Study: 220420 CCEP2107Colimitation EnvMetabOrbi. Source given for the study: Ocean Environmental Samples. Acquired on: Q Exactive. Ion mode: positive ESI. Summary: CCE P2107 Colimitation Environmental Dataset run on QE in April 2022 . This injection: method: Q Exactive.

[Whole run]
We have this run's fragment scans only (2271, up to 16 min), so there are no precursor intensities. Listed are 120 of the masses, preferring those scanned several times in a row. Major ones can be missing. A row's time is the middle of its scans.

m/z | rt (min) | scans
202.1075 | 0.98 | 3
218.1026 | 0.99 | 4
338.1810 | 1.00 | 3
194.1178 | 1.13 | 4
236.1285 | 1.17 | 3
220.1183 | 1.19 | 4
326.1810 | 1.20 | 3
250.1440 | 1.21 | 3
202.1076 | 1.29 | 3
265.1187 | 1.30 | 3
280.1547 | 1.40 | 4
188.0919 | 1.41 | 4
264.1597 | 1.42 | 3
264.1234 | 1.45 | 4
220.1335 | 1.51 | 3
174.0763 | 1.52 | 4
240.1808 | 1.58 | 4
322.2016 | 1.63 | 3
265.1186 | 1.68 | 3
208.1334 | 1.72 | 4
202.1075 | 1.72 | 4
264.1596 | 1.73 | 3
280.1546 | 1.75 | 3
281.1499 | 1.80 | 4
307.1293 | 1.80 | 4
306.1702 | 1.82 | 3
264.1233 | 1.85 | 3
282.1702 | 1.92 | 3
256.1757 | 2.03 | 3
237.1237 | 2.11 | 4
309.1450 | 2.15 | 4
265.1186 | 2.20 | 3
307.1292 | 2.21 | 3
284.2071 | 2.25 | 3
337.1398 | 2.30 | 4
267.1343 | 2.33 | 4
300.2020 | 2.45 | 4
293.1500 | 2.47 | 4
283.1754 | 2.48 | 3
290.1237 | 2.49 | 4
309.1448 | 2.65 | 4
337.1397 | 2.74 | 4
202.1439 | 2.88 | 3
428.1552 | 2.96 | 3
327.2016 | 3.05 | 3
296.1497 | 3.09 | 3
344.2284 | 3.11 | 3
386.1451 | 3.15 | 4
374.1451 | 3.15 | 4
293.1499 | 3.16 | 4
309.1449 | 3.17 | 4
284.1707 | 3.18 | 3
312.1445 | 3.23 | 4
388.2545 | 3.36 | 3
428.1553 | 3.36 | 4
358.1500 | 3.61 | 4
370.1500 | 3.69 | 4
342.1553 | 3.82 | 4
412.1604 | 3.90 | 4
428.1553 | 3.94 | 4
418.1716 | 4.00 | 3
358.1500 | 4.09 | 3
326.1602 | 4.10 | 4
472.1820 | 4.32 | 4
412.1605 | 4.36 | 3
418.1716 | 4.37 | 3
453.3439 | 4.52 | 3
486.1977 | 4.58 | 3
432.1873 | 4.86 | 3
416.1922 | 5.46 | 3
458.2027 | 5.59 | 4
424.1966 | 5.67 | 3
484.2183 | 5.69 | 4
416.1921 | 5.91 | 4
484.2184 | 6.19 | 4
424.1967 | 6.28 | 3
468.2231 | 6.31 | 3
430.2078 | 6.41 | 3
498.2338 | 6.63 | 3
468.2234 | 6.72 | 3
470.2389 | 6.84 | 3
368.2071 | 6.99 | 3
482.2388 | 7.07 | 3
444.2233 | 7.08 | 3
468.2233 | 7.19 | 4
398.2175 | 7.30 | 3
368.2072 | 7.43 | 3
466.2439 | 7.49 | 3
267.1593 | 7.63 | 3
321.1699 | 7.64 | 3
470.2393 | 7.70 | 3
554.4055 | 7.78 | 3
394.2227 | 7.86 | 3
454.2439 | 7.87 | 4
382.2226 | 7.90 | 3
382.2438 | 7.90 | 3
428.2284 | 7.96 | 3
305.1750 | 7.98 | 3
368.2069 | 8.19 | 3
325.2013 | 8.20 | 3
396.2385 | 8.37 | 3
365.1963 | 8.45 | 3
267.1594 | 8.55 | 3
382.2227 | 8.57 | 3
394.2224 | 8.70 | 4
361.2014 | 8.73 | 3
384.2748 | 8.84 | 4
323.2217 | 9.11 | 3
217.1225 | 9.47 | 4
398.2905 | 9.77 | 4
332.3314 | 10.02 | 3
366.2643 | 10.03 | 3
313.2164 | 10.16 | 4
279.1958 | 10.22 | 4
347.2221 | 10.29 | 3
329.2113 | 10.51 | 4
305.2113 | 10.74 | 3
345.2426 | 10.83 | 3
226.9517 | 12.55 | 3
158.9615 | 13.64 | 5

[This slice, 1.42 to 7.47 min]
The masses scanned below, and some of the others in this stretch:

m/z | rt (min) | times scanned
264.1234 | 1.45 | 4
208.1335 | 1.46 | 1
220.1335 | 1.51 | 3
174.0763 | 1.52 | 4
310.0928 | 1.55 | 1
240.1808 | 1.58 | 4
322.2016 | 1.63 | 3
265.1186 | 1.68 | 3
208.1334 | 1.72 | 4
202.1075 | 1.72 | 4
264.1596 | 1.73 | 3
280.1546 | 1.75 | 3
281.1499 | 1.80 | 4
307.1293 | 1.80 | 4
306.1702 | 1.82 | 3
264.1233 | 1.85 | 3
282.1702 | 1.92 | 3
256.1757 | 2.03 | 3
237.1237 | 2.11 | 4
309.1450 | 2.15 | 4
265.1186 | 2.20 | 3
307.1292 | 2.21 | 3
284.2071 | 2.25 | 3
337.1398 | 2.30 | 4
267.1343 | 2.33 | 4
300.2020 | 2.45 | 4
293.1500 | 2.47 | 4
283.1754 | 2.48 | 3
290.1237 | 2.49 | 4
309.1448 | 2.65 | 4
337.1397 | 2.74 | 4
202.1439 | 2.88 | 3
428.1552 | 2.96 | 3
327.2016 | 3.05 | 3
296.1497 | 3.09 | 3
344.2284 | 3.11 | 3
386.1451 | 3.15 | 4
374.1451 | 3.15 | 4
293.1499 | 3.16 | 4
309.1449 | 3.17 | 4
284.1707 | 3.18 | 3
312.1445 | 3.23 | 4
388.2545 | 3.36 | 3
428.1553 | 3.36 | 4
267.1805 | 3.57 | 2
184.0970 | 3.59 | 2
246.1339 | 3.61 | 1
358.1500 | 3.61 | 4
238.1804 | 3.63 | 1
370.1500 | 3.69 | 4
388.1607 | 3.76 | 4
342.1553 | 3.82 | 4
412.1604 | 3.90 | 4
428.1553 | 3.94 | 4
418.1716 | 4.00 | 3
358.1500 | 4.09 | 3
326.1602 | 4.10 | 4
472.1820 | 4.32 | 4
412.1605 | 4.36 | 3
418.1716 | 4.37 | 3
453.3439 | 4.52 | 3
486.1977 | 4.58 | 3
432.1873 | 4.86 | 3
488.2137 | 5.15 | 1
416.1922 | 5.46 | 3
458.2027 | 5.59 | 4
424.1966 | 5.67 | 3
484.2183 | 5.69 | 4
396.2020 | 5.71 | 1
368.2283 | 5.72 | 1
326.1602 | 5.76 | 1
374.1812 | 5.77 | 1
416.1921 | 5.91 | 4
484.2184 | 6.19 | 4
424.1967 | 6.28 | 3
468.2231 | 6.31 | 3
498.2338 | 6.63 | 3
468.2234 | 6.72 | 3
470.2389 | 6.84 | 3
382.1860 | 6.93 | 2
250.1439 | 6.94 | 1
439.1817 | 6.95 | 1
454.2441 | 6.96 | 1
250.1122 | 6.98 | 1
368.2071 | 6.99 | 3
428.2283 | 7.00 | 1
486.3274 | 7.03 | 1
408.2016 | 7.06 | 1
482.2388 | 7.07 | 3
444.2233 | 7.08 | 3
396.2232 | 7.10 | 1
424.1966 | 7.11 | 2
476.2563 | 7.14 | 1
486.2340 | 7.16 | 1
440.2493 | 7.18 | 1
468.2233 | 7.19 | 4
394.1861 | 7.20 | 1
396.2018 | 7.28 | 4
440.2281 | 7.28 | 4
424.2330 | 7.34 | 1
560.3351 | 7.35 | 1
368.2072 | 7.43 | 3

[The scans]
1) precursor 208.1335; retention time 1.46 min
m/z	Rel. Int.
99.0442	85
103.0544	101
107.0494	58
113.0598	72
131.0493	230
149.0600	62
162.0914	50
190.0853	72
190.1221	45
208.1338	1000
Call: Composition C12H18NO2+; not identified further. A better scan would help confirm this. Confidence 0.98.
Fragment ions: 99.0442: C5H7O2+; 103.0544: C8H7+; 107.0494: C7H7O+; 113.0598: C6H9O2+ (loss of C6H9N); 131.0493: C9H7O+; 149.0600: C9H9O2+ (loss of C3H9N); 162.0914: C10H12NO+ (loss of C2H6O); 190.1221: C12H16NO+ (loss of H2O); 208.1338: precursor

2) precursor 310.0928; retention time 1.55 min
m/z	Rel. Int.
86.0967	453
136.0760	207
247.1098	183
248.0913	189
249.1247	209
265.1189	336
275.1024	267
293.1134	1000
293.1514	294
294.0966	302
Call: Small ions: 136.0760 C8H10NO+, 86.0967 C5H12N+.

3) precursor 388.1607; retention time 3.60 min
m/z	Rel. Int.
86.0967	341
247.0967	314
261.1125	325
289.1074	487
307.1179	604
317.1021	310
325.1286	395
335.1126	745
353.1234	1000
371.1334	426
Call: Composition C17H26NO9+; not identified further. Confidence 1.00.
Fragment ions: 247.0967: C14H15O4+; 261.1125: C15H17O4+; 289.1074: C16H17O5+; 307.1179: C16H19O6+; 317.1021: C17H17O6+; 325.1286: C16H21O7+ (loss of CH5NO2); 335.1126: C17H19O7+ (loss of 2 H2O + NH3); 353.1234: C17H21O8+ (loss of H2O + NH3); 371.1334: C17H23O9+ (loss of NH3)

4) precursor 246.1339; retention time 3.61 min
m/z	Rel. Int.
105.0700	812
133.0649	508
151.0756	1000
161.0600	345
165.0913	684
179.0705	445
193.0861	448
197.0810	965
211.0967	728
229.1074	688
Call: Composition C11H20NO5+; not identified further. Confidence 1.00.
Fragment ions: 105.0700: C8H9+; 133.0649: C9H9O+; 151.0756: C9H11O2+; 161.0600: C10H9O2+; 165.0913: C10H13O2+; 179.0705: C10H11O3+; 193.0861: C11H13O3+ (loss of 2 H2O + NH3); 197.0810: C10H13O4+; 211.0967: C11H15O4+ (loss of H2O + NH3); 229.1074: C11H17O5+ (loss of NH3)

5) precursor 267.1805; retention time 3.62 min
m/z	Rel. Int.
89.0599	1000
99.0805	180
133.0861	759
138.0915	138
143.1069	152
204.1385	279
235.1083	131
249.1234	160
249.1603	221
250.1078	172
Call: Ion C12H27O6+, likely [M+H]+ of C12H26O6; structure open. Confidence 0.95.
Fragment ions: 89.0599: C4H9O2+; 99.0805: C6H11O+; 133.0861: C6H13O3+; 143.1069: C8H15O2+

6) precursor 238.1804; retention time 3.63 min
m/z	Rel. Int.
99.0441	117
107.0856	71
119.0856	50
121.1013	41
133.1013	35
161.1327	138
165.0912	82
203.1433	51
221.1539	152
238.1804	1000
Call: Composition C14H24NO2+; not identified further. Confidence 0.97.
Fragment ions: 99.0441: C5H7O2+; 107.0856: C8H11+; 119.0856: C9H11+; 121.1013: C9H13+; 133.1013: C10H13+; 161.1327: C12H17+ (loss of C2H7NO2); 165.0912: C10H13O2+ (loss of C4H11N); 203.1433: C14H19O+ (loss of H2O + NH3); 221.1539: C14H21O2+ (loss of NH3); 238.1804: precursor

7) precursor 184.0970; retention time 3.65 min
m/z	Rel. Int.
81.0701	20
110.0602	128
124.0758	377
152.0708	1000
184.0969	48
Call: Ion C9H14NO3+, likely [M+H]+ of C9H13NO3; structure open. Confidence 0.81.
Fragment ions: 110.0602: C6H8NO+ (loss of C3H6O2); 124.0758: C7H10NO+ (loss of C2H4O2); 152.0708: C8H10NO2+ (loss of CH4O); 184.0969: precursor

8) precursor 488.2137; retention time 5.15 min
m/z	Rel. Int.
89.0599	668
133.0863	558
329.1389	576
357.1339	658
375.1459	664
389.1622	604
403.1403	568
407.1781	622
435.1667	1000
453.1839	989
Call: Tentative composition C22H34NO11+. This ion alone may not settle the call. Confidence 0.67.
Fragment ions: 89.0599: C4H9O2+; 133.0863: C6H13O3+; 329.1389: C19H21O5+; 357.1339: C20H21O6+; 403.1403: C21H23O8+; 407.1781: C17H29NO10+•; 435.1667: C22H27O9+ (loss of 2 H2O + NH3)

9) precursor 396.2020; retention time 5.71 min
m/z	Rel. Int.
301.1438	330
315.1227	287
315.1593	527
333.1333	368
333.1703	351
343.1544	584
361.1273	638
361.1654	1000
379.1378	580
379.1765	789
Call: Composition C20H30NO7+; not identified further. Confidence 1.00.
Fragment ions: 301.1438: C18H21O4+; 315.1227: C18H19O5+; 315.1593: C19H23O4+; 333.1333: C18H21O6+; 333.1703: C19H25O5+ (loss of CH5NO2); 343.1544: C20H23O5+ (loss of 2 H2O + NH3); 361.1654: C20H25O6+ (loss of H2O + NH3); 379.1765: C20H27O7+ (loss of NH3)

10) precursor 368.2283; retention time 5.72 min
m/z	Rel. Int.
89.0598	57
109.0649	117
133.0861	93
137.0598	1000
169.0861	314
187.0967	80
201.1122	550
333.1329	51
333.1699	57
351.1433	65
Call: Ion C16H34NO8+, likely [M+NH4]+ of C16H30O8; structure open. Confidence 0.99.
Fragment ions: 89.0598: C4H9O2+; 109.0649: C7H9O+; 133.0861: C6H13O3+; 137.0598: C8H9O2+; 169.0861: C9H13O3+; 187.0967: C9H15O4+; 201.1122: C10H17O4+

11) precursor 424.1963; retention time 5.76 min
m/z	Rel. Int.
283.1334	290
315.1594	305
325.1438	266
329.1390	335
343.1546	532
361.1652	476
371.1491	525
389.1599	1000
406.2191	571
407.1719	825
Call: Ion C21H30NO8+, likely [M+NH4]+ of C21H26O8; structure open. Confidence 0.92.
Fragment ions: 283.1334: C18H19O3+; 315.1594: C19H23O4+; 325.1438: C20H21O4+; 329.1390: C19H21O5+; 343.1546: C20H23O5+; 361.1652: C20H25O6+ (loss of CH5NO2); 371.1491: C21H23O6+ (loss of 2 H2O + NH3); 389.1599: C21H25O7+ (loss of H2O + NH3)

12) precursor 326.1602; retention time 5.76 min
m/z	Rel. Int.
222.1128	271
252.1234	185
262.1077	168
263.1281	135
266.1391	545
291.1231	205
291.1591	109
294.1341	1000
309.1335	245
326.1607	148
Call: Composition C16H24NO6+; not identified further. Confidence 1.00.
Fragment ions: 222.1128: C12H16NO3+; 252.1234: C13H18NO4+ (loss of C3H6O2); 262.1077: C14H16NO4+; 263.1281: C15H19O4+ (loss of CH5NO2); 266.1391: C14H20NO4+ (loss of C2H4O2); 291.1231: C16H19O5+ (loss of H2O + NH3); 294.1341: C15H20NO5+ (loss of CH4O); 309.1335: C16H21O6+ (loss of NH3); 326.1607: precursor

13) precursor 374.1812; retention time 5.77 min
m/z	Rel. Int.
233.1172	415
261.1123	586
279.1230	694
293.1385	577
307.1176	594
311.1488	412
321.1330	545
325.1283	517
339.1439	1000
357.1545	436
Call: Ion C17H28NO8+, likely [M+NH4]+ of C17H24O8; structure open. Confidence 0.98.
Fragment ions: 233.1172: C14H17O3+; 261.1123: C15H17O4+; 279.1230: C15H19O5+; 293.1385: C16H21O5+; 307.1176: C16H19O6+; 311.1488: C16H23O6+ (loss of CH5NO2); 321.1330: C17H21O6+ (loss of 2 H2O + NH3); 325.1283: C16H21O7+; 339.1439: C17H23O7+ (loss of H2O + NH3); 357.1545: C17H25O8+ (loss of NH3)

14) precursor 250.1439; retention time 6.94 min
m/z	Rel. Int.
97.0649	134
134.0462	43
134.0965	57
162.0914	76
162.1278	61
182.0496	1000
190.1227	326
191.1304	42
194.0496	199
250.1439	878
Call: Composition C14H20NO3+; not identified further.

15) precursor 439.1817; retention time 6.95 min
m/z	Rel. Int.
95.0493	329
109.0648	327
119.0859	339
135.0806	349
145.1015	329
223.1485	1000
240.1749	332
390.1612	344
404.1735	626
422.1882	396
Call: Small ions: 145.1015 C11H13+, 135.0806 C9H11O+, 119.0859 C9H11+, 109.0648 C7H9O+, 95.0493 C6H7O+.

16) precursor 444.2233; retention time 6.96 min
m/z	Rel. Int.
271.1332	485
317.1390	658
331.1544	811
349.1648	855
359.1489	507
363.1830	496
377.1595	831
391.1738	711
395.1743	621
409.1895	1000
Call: Ion C21H34NO9+, likely [M+NH4]+ of C21H30O9; structure open. Confidence 0.93.
Fragment ions: 317.1390: C18H21O5+; 331.1544: C19H23O5+; 349.1648: C19H25O6+; 359.1489: C20H23O6+; 377.1595: C20H25O7+

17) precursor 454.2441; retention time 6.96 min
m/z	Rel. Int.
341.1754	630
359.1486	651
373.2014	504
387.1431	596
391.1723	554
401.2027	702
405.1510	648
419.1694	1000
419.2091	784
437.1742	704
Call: Ion C23H36NO8+, likely [M+NH4]+ of C23H32O8; structure open.

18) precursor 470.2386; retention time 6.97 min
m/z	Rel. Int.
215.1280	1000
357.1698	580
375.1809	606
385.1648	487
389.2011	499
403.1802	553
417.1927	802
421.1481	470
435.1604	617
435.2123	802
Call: Ion C23H36NO9+, likely [M+NH4]+ of C23H32O9; structure open.

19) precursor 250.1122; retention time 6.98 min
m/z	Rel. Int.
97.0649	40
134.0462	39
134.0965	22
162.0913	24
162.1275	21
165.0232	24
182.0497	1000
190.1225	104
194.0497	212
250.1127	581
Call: Likely N-(3-methylbut-2-enyl)-2-methylsulfanyl-7H-purin-6-amine, CSc1nc(NCC=C(C)C)c2[nH]cnc2n1 (C11H15N5S, [M+H]+). Confidence 0.76.
Fragment ions: 182.0497: C6H8N5S+ from *Nc1nc(SC)nc2nc[nH]c12; 190.1225: C10H14N4+•; 194.0497: C7H8N5S+ from *CNc1nc(SC)nc2nc[nH]c12; 250.1127: precursor
Structure candidates for C11H15N5S [M+H]+, most likely first: N-(3-methylbut-2-enyl)-2-methylsulfanyl-7H-purin-6-amine, CSc1nc(NCC=C(C)C)c2[nH]cnc2n1 0.76; none of these 0.24

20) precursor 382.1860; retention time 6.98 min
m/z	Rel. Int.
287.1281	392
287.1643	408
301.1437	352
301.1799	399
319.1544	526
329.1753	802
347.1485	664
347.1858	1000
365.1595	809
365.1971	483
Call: Composition C19H28NO7+; not identified further. Confidence 0.99.
Fragment ions: 287.1281: C17H19O4+; 287.1643: C18H23O3+ (loss of CH5NO4); 301.1437: C18H21O4+; 319.1544: C18H23O5+ (loss of CH5NO2); 347.1485: C19H23O6+ (loss of H2O + NH3); 365.1595: C19H25O7+ (loss of NH3)

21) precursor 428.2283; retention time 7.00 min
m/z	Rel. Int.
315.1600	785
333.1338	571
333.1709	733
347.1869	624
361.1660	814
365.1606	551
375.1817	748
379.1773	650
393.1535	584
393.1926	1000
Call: Ion C21H34NO8+, likely [M+NH4]+ of C21H30O8; structure open. Confidence 0.98.
Fragment ions: 315.1600: C19H23O4+; 333.1338: C18H21O6+; 333.1709: C19H25O5+; 361.1660: C20H25O6+; 365.1606: C19H25O7+; 375.1817: C21H27O6+ (loss of 2 H2O + NH3)

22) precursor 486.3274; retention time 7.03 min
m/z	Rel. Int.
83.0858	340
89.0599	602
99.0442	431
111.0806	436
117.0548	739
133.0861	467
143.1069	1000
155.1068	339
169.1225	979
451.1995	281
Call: Ion C22H48NO10+, likely [M+NH4]+ of C22H44O10; structure open. Confidence 0.90.
Fragment ions: 83.0858: C6H11+; 89.0599: C4H9O2+; 99.0442: C5H7O2+; 111.0806: C7H11O+; 117.0548: C5H9O3+; 133.0861: C6H13O3+; 143.1069: C8H15O2+; 155.1068: C9H15O2+; 169.1225: C10H17O2+

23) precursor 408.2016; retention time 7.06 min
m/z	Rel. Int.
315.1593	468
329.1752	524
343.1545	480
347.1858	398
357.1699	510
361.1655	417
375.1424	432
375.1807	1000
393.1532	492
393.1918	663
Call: Likely metal adduct ion. Confidence 0.80.

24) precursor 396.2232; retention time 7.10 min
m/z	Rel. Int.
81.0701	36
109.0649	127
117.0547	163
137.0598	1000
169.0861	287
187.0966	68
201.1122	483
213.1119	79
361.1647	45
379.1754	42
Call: Ion C17H34NO9+, likely [M+NH4]+ of C17H30O9; structure open. Confidence 0.91.
Fragment ions: 109.0649: C7H9O+; 117.0547: C5H9O3+; 137.0598: C8H9O2+; 169.0861: C9H13O3+; 187.0966: C9H15O4+; 201.1122: C10H17O4+; 213.1119: C11H17O4+

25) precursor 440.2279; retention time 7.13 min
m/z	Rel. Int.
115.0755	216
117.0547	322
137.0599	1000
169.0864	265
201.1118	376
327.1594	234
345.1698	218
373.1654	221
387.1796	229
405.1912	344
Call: Ion C22H34NO8+, likely [M+NH4]+ of C22H30O8; structure open. Confidence 0.90.
Fragment ions: 115.0755: C6H11O2+; 117.0547: C5H9O3+; 137.0599: C8H9O2+; 169.0864: C9H13O3+; 201.1118: C10H17O4+; 327.1594: C20H23O4+; 345.1698: C20H25O5+; 373.1654: C21H25O6+; 387.1796: C22H27O6+ (loss of 2 H2O + NH3); 405.1912: C22H29O7+ (loss of H2O + NH3)

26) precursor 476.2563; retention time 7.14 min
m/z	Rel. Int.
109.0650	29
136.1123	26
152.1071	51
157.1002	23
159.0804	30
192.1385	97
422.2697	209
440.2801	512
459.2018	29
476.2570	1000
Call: Mass differences fit HCl to 440.2801. Small ions: 159.0804 C11H11O+, 152.1071 C9H14NO+, 136.1123 C9H14N+, 109.0650 C7H9O+.

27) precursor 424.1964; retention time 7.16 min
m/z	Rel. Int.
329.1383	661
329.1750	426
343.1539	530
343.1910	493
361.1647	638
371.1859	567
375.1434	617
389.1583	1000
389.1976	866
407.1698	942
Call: Ion C21H30NO8+, likely [M+NH4]+ of C21H26O8; structure open. Confidence 0.92.
Fragment ions: 329.1383: C19H21O5+; 329.1750: C20H25O4+ (loss of CH5NO4); 343.1539: C20H23O5+; 361.1647: C20H25O6+ (loss of CH5NO2); 375.1434: C20H23O7+; 407.1698: C21H27O8+ (loss of NH3)

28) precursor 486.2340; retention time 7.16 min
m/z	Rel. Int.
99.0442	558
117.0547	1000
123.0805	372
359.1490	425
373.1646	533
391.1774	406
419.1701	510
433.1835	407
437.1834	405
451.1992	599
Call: Ion C23H36NO10+, likely [M+NH4]+ of C23H32O10; structure open. Confidence 0.96.
Fragment ions: 99.0442: C5H7O2+; 117.0547: C5H9O3+; 123.0805: C8H11O+; 359.1490: C20H23O6+; 373.1646: C21H25O6+; 419.1701: C22H27O8+

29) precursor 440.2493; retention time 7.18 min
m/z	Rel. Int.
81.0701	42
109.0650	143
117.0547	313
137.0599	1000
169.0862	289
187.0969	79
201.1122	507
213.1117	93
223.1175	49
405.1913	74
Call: Tentative composition C19H38NO10+. Confidence 0.75.
Fragment ions: 81.0701: C6H9+; 109.0650: C7H9O+; 117.0547: C5H9O3+; 137.0599: C8H9O2+; 169.0862: C9H13O3+; 187.0969: C9H15O4+; 201.1122: C10H17O4+; 213.1117: C11H17O4+; 223.1175: C9H19O6+

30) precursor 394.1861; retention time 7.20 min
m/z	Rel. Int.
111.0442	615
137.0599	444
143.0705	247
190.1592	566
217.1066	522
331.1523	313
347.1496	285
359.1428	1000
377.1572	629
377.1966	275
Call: Composition C20H28NO7+; not identified further. Confidence 0.91.
Fragment ions: 111.0442: C6H7O2+; 137.0599: C8H9O2+; 143.0705: C7H11O3+; 190.1592: C13H20N+; 217.1066: C10H17O5+; 347.1496: C19H23O6+ (loss of CH5NO)

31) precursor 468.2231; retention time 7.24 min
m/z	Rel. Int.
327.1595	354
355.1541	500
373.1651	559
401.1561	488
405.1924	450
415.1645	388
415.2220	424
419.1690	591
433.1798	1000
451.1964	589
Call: Ion C23H34NO9+, likely [M+NH4]+ of C23H30O9; structure open. Confidence 0.95.
Fragment ions: 327.1595: C20H23O4+; 355.1541: C21H23O5+; 373.1651: C21H25O6+; 405.1924: C22H29O7+ (loss of CH5NO2); 451.1964: C23H31O9+ (loss of NH3)

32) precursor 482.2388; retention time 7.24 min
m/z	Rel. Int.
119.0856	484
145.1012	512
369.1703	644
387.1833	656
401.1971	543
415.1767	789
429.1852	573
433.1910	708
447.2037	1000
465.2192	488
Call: Ion C24H36NO9+, likely [M+NH4]+ of C24H32O9; structure open. Confidence 0.97.
Fragment ions: 119.0856: C9H11+; 145.1012: C11H13+; 369.1703: C22H25O5+; 401.1971: C23H29O6+; 415.1767: C23H27O7+

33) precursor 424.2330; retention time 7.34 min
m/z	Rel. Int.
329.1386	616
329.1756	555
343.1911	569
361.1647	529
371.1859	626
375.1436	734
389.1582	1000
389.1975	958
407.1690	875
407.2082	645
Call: Ion C22H34NO7+, likely [M+NH4]+ of C22H30O7; structure open. Confidence 0.96.
Fragment ions: 329.1386: C19H21O5+; 329.1756: C20H25O4+; 343.1911: C21H27O4+; 361.1647: C20H25O6+; 371.1859: C22H27O5+ (loss of 2 H2O + NH3); 389.1975: C22H29O6+ (loss of H2O + NH3)

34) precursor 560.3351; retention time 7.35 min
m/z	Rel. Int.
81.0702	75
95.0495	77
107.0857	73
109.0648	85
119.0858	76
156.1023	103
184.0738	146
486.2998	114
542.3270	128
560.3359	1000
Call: Tentatively the lipid LPC 20:4;O (C28H50NO8P, [M+H]+). The call may need more than this one scan. Confidence 0.52.
Fragment ions: 81.0702: C6H9+; 95.0495: C6H7O+; 107.0857: C8H11+; 109.0648: C7H9O+; 119.0858: C9H11+; 156.1023: C8H14NO2+; 184.0738: C5H15NO4P+; 486.2998: C25H45NO6P+ (loss of C3H6O2); 560.3359: precursor

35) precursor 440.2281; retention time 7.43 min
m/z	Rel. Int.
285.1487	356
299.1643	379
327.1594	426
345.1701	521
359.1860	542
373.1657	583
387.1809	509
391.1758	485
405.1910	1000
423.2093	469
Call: Ion C22H34NO8+, likely [M+NH4]+ of C22H30O8; structure open. Confidence 0.98.
Fragment ions: 299.1643: C19H23O3+; 327.1594: C20H23O4+; 345.1701: C20H25O5+; 359.1860: C21H27O5+; 373.1657: C21H25O6+; 387.1809: C22H27O6+ (loss of 2 H2O + NH3); 391.1758: C21H27O7+; 405.1910: C22H29O7+ (loss of H2O + NH3)

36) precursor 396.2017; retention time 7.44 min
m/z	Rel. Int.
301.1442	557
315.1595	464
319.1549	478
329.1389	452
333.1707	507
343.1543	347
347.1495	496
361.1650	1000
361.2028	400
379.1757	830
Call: Ion C20H30NO7+, likely [M+NH4]+ of C20H26O7; structure open. Confidence 0.97.
Fragment ions: 301.1442: C18H21O4+; 315.1595: C19H23O4+; 319.1549: C18H23O5+ (loss of C2H7NO2); 329.1389: C19H21O5+; 333.1707: C19H25O5+ (loss of CH5NO2); 343.1543: C20H23O5+ (loss of 2 H2O + NH3); 347.1495: C19H23O6+; 361.1650: C20H25O6+ (loss of H2O + NH3); 379.1757: C20H27O7+ (loss of NH3)

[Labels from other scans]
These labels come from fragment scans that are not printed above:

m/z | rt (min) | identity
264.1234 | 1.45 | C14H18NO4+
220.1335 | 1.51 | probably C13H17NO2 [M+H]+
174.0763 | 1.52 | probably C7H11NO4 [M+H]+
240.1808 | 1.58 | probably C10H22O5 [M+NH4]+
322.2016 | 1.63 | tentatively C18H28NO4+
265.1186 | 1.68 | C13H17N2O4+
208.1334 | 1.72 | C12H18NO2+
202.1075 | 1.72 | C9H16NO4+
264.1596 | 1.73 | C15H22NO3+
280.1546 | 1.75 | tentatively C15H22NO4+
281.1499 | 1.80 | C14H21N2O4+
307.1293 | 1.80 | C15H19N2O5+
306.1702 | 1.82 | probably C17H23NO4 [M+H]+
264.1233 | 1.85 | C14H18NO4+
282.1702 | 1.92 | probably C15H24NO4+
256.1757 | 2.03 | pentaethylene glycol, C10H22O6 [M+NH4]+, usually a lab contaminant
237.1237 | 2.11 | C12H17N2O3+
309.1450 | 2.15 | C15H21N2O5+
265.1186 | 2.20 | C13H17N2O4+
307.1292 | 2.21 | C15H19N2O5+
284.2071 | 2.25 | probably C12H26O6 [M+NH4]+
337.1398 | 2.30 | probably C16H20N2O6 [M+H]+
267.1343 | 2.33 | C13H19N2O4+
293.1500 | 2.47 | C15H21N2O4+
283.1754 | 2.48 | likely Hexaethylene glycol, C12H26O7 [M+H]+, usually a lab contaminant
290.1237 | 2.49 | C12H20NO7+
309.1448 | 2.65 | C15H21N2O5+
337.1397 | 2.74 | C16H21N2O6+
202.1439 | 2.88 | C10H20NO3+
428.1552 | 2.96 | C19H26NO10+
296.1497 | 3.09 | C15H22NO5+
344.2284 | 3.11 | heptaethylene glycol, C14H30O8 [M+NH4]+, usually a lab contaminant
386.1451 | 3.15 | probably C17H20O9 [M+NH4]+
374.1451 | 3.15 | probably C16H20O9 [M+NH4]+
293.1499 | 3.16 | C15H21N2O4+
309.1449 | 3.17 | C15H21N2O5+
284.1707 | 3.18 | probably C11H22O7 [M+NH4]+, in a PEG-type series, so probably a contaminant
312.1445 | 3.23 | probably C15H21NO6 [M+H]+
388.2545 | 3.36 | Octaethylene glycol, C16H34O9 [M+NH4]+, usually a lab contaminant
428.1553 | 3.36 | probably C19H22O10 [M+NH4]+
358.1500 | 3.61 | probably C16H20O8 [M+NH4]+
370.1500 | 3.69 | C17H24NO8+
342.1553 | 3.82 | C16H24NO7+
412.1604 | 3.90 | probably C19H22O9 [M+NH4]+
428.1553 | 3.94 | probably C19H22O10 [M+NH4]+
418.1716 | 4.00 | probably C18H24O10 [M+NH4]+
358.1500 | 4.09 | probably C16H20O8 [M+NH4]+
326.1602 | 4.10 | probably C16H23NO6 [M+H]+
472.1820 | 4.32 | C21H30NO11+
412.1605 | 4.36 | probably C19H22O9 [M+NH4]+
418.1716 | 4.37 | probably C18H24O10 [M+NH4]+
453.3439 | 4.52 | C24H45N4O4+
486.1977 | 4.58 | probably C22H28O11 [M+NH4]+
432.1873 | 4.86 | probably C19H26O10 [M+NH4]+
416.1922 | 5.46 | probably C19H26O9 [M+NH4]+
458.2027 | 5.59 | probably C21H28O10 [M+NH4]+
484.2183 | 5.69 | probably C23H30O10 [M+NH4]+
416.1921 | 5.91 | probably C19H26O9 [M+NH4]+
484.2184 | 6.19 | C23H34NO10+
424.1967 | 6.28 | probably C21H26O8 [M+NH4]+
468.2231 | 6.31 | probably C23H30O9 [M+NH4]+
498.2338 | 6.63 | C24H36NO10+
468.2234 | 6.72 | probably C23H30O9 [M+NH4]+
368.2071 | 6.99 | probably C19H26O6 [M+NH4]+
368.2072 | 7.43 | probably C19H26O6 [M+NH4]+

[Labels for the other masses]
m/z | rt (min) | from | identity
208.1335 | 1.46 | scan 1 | probably C12H18NO2+
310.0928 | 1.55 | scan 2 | unknown
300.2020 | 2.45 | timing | probably [M+NH4]+ of the molecule that gives 283.1754 (likely Hexaethylene glycol), usually a lab contaminant
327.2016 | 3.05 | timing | probably [M+H]+ of the molecule that gives 344.2284 (heptaethylene glycol), usually a lab contaminant
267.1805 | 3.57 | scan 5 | probably C12H26O6 [M+H]+
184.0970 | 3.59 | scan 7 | probably C9H13NO3 [M+H]+
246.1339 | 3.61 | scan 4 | C11H20NO5+
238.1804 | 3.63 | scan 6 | C14H24NO2+
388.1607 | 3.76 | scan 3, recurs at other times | C17H26NO9+ (perhaps background, or a peak's tail)
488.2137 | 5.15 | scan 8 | tentatively C22H34NO11+
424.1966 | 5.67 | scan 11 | probably C21H26O8 [M+NH4]+
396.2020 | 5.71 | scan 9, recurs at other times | C20H30NO7+ (perhaps background, or a peak's tail)
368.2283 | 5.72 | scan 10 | probably C16H30O8 [M+NH4]+
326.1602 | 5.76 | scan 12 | C16H24NO6+
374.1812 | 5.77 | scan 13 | probably C17H24O8 [M+NH4]+
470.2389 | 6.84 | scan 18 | probably C23H32O9 [M+NH4]+
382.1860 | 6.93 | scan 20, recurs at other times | C19H28NO7+ (perhaps background, or a peak's tail)
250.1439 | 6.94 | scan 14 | probably C14H20NO3+
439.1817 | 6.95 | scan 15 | unknown
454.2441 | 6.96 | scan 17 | probably C23H32O8 [M+NH4]+
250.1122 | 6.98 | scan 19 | likely N-(3-methylbut-2-enyl)-2-methylsulfanyl-7H-purin-6-amine, C11H15N5S [M+H]+
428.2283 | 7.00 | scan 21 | probably C21H30O8 [M+NH4]+
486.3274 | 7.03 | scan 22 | probably C22H44O10 [M+NH4]+, in a PEG-type series, so probably a contaminant
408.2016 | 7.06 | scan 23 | probably a metal adduct ion
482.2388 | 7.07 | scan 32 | probably C24H32O9 [M+NH4]+
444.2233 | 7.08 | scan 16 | probably C21H30O9 [M+NH4]+
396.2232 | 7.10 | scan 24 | probably C17H30O9 [M+NH4]+
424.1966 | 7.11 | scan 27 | probably C21H26O8 [M+NH4]+
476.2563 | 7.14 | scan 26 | unknown
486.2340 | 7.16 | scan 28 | probably C23H32O10 [M+NH4]+
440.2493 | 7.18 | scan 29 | tentatively C19H38NO10+
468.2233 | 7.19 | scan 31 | probably C23H30O9 [M+NH4]+
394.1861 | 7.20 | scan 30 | C20H28NO7+
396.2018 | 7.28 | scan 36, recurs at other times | probably C20H26O7 [M+NH4]+ (perhaps background, or a peak's tail)
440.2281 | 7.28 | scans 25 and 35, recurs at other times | probably C22H30O8 [M+NH4]+ (perhaps background, or a peak's tail)
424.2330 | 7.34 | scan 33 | probably C22H30O7 [M+NH4]+
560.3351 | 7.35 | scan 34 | tentatively LPC 20:4;O, C28H50NO8P [M+H]+

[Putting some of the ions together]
- At 2.48 min, 2 masses probably come from one molecule, likely Hexaethylene glycol (C12H26O7), usually a lab contaminant: 283.1754 [M+H]+ and 300.2020 [M+NH4]+.
- At 3.11 min, 2 masses probably come from one molecule, heptaethylene glycol (C14H30O8), usually a lab contaminant: 344.2284 [M+NH4]+ and 327.2016 [M+H]+.